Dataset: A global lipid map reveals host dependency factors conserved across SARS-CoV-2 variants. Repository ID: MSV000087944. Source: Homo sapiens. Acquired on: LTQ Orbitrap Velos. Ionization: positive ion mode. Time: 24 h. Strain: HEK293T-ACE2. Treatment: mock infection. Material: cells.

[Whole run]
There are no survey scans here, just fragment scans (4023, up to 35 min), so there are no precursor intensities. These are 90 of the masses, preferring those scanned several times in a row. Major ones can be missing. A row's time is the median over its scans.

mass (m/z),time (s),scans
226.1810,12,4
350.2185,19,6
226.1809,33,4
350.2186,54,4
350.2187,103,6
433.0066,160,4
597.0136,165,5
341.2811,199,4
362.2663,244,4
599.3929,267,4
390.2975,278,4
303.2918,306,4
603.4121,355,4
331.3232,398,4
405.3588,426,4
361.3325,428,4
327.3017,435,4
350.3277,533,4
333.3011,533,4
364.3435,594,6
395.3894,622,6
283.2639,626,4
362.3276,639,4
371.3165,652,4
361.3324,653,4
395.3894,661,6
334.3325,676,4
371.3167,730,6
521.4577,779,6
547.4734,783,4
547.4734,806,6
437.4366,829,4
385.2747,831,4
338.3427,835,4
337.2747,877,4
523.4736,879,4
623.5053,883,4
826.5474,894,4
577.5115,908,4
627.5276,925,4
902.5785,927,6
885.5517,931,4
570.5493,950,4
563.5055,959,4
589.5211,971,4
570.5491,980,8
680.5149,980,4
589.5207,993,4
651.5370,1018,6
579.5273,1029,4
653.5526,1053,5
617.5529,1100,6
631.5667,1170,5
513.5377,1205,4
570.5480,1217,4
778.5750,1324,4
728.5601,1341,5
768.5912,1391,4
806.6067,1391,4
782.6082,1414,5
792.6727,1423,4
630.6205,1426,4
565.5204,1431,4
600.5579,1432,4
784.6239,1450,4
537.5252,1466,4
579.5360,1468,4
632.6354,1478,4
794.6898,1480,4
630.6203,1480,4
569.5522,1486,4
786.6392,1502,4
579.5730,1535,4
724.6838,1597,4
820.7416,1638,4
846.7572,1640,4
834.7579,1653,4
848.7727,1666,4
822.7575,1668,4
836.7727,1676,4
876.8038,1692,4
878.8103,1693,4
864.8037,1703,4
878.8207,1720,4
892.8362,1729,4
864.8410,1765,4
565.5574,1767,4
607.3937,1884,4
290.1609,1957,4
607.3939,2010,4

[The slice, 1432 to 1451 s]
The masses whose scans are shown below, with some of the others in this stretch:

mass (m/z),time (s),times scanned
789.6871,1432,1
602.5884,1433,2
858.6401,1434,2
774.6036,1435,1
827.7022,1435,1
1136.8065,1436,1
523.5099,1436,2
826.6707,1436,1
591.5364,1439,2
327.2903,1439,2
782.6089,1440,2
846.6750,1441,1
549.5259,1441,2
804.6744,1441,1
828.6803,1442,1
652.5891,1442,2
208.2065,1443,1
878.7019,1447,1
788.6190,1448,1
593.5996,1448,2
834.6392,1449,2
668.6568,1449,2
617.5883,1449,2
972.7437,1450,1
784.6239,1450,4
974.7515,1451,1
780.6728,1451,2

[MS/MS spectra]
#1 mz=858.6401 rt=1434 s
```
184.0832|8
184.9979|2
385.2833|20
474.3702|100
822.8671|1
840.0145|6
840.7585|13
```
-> A weak lead: PE 46:6, C51H90NO8P, [M+H-H2O]+. This scan alone may not settle the call. Estimated probability 0.67.
Annotated peaks: 474.3702 C26H53NO4P+

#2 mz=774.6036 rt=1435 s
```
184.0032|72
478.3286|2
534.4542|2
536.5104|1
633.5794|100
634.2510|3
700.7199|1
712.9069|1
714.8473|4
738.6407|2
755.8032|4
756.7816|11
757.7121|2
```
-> PE 38:1, C43H84NO8P, [M+H]+; phosphatidylethanolamine by its class-specific fragments.

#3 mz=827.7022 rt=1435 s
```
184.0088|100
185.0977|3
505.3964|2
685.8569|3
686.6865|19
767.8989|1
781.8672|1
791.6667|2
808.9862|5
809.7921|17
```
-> A weak lead: SM 43:2;O2, C48H95N2O6P, [M+H]+. This scan alone may not settle the call. Estimated probability 0.68.
Annotated peaks: 686.6865 C46H88NO2+ (loss of C2H8NO4P)

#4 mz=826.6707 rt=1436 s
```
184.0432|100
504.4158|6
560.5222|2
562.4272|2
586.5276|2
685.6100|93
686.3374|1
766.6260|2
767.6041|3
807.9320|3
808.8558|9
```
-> Tentative composition C48H93NO7P+. Estimated probability 0.86. Likely class: Glycerophospholipids. This scan alone may not settle the call.

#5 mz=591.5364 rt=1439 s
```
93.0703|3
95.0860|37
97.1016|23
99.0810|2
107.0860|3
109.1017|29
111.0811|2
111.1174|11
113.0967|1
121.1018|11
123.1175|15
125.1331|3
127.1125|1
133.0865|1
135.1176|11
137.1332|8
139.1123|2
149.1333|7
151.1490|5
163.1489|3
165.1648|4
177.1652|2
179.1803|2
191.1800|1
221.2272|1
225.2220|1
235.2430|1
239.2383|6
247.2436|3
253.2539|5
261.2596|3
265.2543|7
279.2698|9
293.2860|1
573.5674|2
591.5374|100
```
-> C38H71O4+; most likely C38H72O5 as [M+H-H2O]+. No structure assigned. Estimated probability 0.94. Likely class: Glycerolipids.
Annotated peaks: 93.0703 C7H9+ | 95.0860 C7H11+ | 97.1016 C7H13+ | 99.0810 C6H11O+ | 107.0860 C8H11+ | 109.1017 C8H13+ | 111.0811 C7H11O+ | 111.1174 C8H15+ | 121.1018 C9H13+ | 123.1175 C9H15+ | 125.1331 C9H17+ | 135.1176 C10H15+ | 137.1332 C10H17+ | 139.1123 C9H15O+ | 149.1333 C11H17+ | 151.1490 C11H19+ | 163.1489 C12H19+ | 165.1648 C12H21+ | 177.1652 C13H21+ | 179.1803 C13H23+ | 239.2383 C16H31O+ | 247.2436 C18H31+ | 253.2539 C17H33O+ | 261.2596 C19H33+ | 265.2543 C18H33O+ | 279.2698 C19H35O+ | 591.5374 C38H71O4+ precursor

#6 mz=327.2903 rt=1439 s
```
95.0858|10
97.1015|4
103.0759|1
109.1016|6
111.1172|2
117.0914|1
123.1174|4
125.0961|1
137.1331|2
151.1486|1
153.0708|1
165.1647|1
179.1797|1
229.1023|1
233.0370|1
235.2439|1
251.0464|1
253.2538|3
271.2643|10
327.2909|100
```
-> Likely the lipid MG 17:0 (C20H40O4, [M+H-H2O]+). Estimated probability 0.76.
Annotated peaks: 95.0858 C7H11+ | 97.1015 C7H13+ | 103.0759 C5H11O2+ | 109.1016 C8H13+ | 111.1172 C8H15+ | 117.0914 C6H13O2+ | 123.1174 C9H15+ | 125.0961 C8H13O+ | 137.1331 C10H17+ (loss of C10H22O3) | 151.1486 C11H19+ (loss of C9H20O3) | 165.1647 C12H21+ (loss of C8H18O3) | 179.1797 C13H23+ (loss of C7H16O3) | 235.2439 C17H31+ (loss of C3H8O3) | 253.2538 C17H33O+ (loss of C3H6O2) | 271.2643 C17H35O2+ (loss of C3H4O) | 327.2909 C20H39O3+ precursor

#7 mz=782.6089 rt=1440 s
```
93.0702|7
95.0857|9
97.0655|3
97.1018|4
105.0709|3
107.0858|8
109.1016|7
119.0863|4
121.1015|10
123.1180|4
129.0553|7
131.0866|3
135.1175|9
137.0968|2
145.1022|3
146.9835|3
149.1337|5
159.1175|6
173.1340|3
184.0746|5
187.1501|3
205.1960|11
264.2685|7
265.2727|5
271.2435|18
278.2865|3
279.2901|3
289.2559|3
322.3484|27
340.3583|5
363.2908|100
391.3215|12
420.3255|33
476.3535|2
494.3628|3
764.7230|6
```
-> The ion is C45H85NO7P+. Estimated probability 0.99. Likely class: Glycerophospholipids.
Annotated peaks: 93.0702 C7H9+ | 95.0857 C7H11+ | 97.1018 C7H13+ | 107.0858 C8H11+ | 109.1016 C8H13+ | 121.1015 C9H13+ | 129.0553 C6H9O3+ | 135.1175 C10H15+ | 149.1337 C11H17+ | 159.1175 C12H15+ | 184.0746 C5H15NO4P+ | 205.1960 C15H25+ | 264.2685 C18H34N+ | 271.2435 C20H31+ | 322.3484 C22H44N+ | 340.3583 C22H46NO+ | 363.2908 C23H39O3+ | 391.3215 C25H43O3+

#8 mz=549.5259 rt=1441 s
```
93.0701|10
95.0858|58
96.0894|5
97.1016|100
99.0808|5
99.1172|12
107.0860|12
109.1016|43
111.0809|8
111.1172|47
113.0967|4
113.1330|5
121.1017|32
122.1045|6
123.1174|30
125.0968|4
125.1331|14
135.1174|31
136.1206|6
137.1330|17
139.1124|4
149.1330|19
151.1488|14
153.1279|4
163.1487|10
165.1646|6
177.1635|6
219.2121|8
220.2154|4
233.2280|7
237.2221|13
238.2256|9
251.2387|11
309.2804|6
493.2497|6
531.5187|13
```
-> Tentative composition C36H69O3+. Estimated probability 0.54.
Annotated peaks: 93.0701 C7H9+ | 95.0858 C7H11+ | 97.1016 C7H13+ | 99.0808 C6H11O+ | 99.1172 C7H15+ | 107.0860 C8H11+ | 109.1016 C8H13+ | 111.0809 C7H11O+ | 111.1172 C8H15+ | 113.1330 C8H17+ | 121.1017 C9H13+ | 123.1174 C9H15+ | 125.0968 C8H13O+ | 125.1331 C9H17+ | 135.1174 C10H15+ | 137.1330 C10H17+ | 139.1124 C9H15O+ | 149.1330 C11H17+ | 151.1488 C11H19+ | 153.1279 C10H17O+ | 163.1487 C12H19+ | 165.1646 C12H21+ | 177.1635 C13H21+ | 219.2121 C16H27+ | 233.2280 C17H29+ | 237.2221 C16H29O+ | 251.2387 C17H31O+ | 309.2804 C20H37O2+ | 531.5187 C36H67O2+ (loss of H2O)

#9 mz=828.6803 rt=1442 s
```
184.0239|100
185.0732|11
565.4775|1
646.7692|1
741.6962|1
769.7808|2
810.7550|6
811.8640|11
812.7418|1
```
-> Tentative composition C48H95NO7P+. This scan alone may not settle the call.

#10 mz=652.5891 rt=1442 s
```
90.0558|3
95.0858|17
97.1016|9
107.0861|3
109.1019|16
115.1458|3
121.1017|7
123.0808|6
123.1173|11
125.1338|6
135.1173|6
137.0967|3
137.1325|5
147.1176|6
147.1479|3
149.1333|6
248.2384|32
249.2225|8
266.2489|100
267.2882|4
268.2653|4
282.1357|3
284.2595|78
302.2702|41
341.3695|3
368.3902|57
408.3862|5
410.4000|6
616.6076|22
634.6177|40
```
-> The ion is C40H78NO5+. Estimated probability 0.96.
Annotated peaks: 95.0858 C7H11+ | 97.1016 C7H13+ | 109.1019 C8H13+ | 121.1017 C9H13+ | 123.0808 C8H11O+ | 123.1173 C9H15+ | 125.1338 C9H17+ | 135.1173 C10H15+ | 137.1325 C10H17+ | 147.1176 C11H15+ | 149.1333 C11H17+ | 248.2384 C17H30N+ | 249.2225 C17H29O+ | 266.2489 C17H32NO+ | 284.2595 C17H34NO2+ | 302.2702 C17H36NO3+ | 368.3902 C24H50NO+ | 408.3862 C26H50NO2+ | 410.4000 C26H52NO2+

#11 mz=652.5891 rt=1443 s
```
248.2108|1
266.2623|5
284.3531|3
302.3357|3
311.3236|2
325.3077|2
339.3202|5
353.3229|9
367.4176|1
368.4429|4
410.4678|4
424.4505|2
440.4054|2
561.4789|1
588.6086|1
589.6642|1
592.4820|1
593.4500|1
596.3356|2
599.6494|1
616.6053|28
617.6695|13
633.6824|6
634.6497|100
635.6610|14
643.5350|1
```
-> Tentative composition C40H78NO5+. Some main peaks are unassigned, so the spectrum may be mixed.

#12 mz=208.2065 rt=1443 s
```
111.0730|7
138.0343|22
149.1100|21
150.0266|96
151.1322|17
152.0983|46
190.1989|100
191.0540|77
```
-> Tentative composition C14H26N+. Some main peaks are unassigned, so the spectrum may be mixed.

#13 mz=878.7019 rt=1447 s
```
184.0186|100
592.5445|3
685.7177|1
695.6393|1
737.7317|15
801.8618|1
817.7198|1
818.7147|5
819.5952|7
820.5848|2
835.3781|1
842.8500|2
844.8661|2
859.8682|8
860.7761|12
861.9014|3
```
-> Tentative composition C52H97NO7P+. This scan alone may not settle the call. Some main peaks are unassigned, so the spectrum may be mixed.

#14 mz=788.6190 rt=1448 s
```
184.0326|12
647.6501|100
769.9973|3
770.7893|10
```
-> C44H87NO8P+; most likely C44H86NO8P as [M+H]+. No structure assigned. Estimated probability 0.81.

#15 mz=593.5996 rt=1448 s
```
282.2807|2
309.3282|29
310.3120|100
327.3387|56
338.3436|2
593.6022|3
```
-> [M+H]+ of C38H76N2O2; probably CCCCCCCCCCCCCCCCCC(=O)NCCNC(=O)CCCCCCCCCCCCCCCCC or a near isomer. Estimated probability 0.75.
Annotated peaks: 309.3282 C20H41N2+ | 310.3120 C20H40NO+ | 327.3387 C20H43N2O+ | 593.6022 C38H77N2O2+ precursor

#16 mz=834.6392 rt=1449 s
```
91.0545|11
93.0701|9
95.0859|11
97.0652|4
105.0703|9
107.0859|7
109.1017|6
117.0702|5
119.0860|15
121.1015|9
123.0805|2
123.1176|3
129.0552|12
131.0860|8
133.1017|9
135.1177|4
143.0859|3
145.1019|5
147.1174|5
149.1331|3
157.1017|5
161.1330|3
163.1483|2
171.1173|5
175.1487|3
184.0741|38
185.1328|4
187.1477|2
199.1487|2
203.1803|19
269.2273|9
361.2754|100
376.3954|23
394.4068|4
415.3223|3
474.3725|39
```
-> The ion is C49H89NO7P+. Estimated probability 0.93.
Annotated peaks: 91.0545 C7H7+ | 93.0701 C7H9+ | 95.0859 C7H11+ | 105.0703 C8H9+ | 107.0859 C8H11+ | 109.1017 C8H13+ | 117.0702 C9H9+ | 119.0860 C9H11+ | 121.1015 C9H13+ | 129.0552 C6H9O3+ | 131.0860 C10H11+ | 133.1017 C10H13+ | 135.1177 C10H15+ | 145.1019 C11H13+ | 147.1174 C11H15+ | 157.1017 C12H13+ | 171.1173 C13H15+ | 184.0741 C5H15NO4P+ | 203.1803 C15H23+ | 269.2273 C20H29+ | 361.2754 C23H37O3+ | 376.3954 C26H50N+ | 474.3725 C26H53NO4P+

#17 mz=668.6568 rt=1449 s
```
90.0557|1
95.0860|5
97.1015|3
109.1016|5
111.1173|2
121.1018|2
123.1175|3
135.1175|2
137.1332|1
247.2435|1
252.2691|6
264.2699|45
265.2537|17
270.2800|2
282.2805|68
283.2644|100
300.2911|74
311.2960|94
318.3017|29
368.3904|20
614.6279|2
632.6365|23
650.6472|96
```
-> Likely the lipid Cer 42:0;O3 (C42H85NO4, [M+H]+). Estimated probability 0.75.
Annotated peaks: 95.0860 C7H11+ | 109.1016 C8H13+ | 252.2691 C17H34N+ | 264.2699 C18H34N+ | 265.2537 C18H33O+ | 282.2805 C18H36NO+ | 283.2644 C18H35O2+ | 300.2911 C18H38NO2+ | 311.2960 C20H39O2+ | 318.3017 C18H40NO3+ | 368.3904 C24H50NO+ | 632.6365 C42H82NO2+ (loss of 2 H2O) | 650.6472 C42H84NO3+ (loss of H2O)

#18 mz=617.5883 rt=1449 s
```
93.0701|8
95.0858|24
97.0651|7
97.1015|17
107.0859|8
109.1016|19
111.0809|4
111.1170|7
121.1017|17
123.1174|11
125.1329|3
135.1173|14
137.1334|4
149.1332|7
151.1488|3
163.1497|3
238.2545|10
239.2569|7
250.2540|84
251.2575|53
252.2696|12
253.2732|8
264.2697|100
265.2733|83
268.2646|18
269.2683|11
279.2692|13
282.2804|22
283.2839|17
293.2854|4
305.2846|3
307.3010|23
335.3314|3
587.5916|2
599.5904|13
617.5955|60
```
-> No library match. Formula: undetermined. By mass alone: 149.1332 C11H17+, 135.1173 C10H15+, 123.1174 C9H15+, 121.1017 C9H13+, 111.1170 C8H15+, 109.1016 C8H13+, 107.0859 C8H11+, 97.1015 C7H13+, 95.0858 C7H11+, 93.0701 C7H9+.

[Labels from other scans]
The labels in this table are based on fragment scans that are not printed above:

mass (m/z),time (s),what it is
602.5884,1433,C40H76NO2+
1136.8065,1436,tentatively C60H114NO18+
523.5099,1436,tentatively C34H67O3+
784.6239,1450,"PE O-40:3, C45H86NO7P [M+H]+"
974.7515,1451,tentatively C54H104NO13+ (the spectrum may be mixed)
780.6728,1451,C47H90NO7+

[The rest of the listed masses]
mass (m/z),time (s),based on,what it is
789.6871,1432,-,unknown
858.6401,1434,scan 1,"tentatively PE 46:6, C51H90NO8P [M+H-H2O]+"
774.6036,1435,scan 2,"PE 38:1, C43H84NO8P [M+H]+"
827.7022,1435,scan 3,"tentatively SM 43:2;O2, C48H95N2O6P [M+H]+"
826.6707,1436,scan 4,tentatively C48H93NO7P+
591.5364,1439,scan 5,probably C38H72O5 [M+H-H2O]+
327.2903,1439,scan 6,"likely MG 17:0, C20H40O4 [M+H-H2O]+"
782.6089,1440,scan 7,C45H85NO7P+
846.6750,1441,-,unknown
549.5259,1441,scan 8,tentatively C36H69O3+
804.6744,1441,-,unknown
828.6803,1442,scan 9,tentatively C48H95NO7P+
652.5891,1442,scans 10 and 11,C40H78NO5+
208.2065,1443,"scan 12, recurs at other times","tentatively C14H26N+ (the spectrum may be mixed) (perhaps background, or a peak's tail)"
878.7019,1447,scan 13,tentatively C52H97NO7P+ (the spectrum may be mixed)
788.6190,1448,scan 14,probably C44H86NO8P [M+H]+
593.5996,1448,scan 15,"likely CCCCCCCCCCCCCCCCCC(=O)NCCNC(=O)CCCCCCCCCCCCCCCCC or an isomer, C38H76N2O2 [M+H]+, usually a lab contaminant"
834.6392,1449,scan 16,C49H89NO7P+
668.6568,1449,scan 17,"likely Cer 42:0;O3, C42H85NO4 [M+H]+"
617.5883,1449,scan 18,unknown
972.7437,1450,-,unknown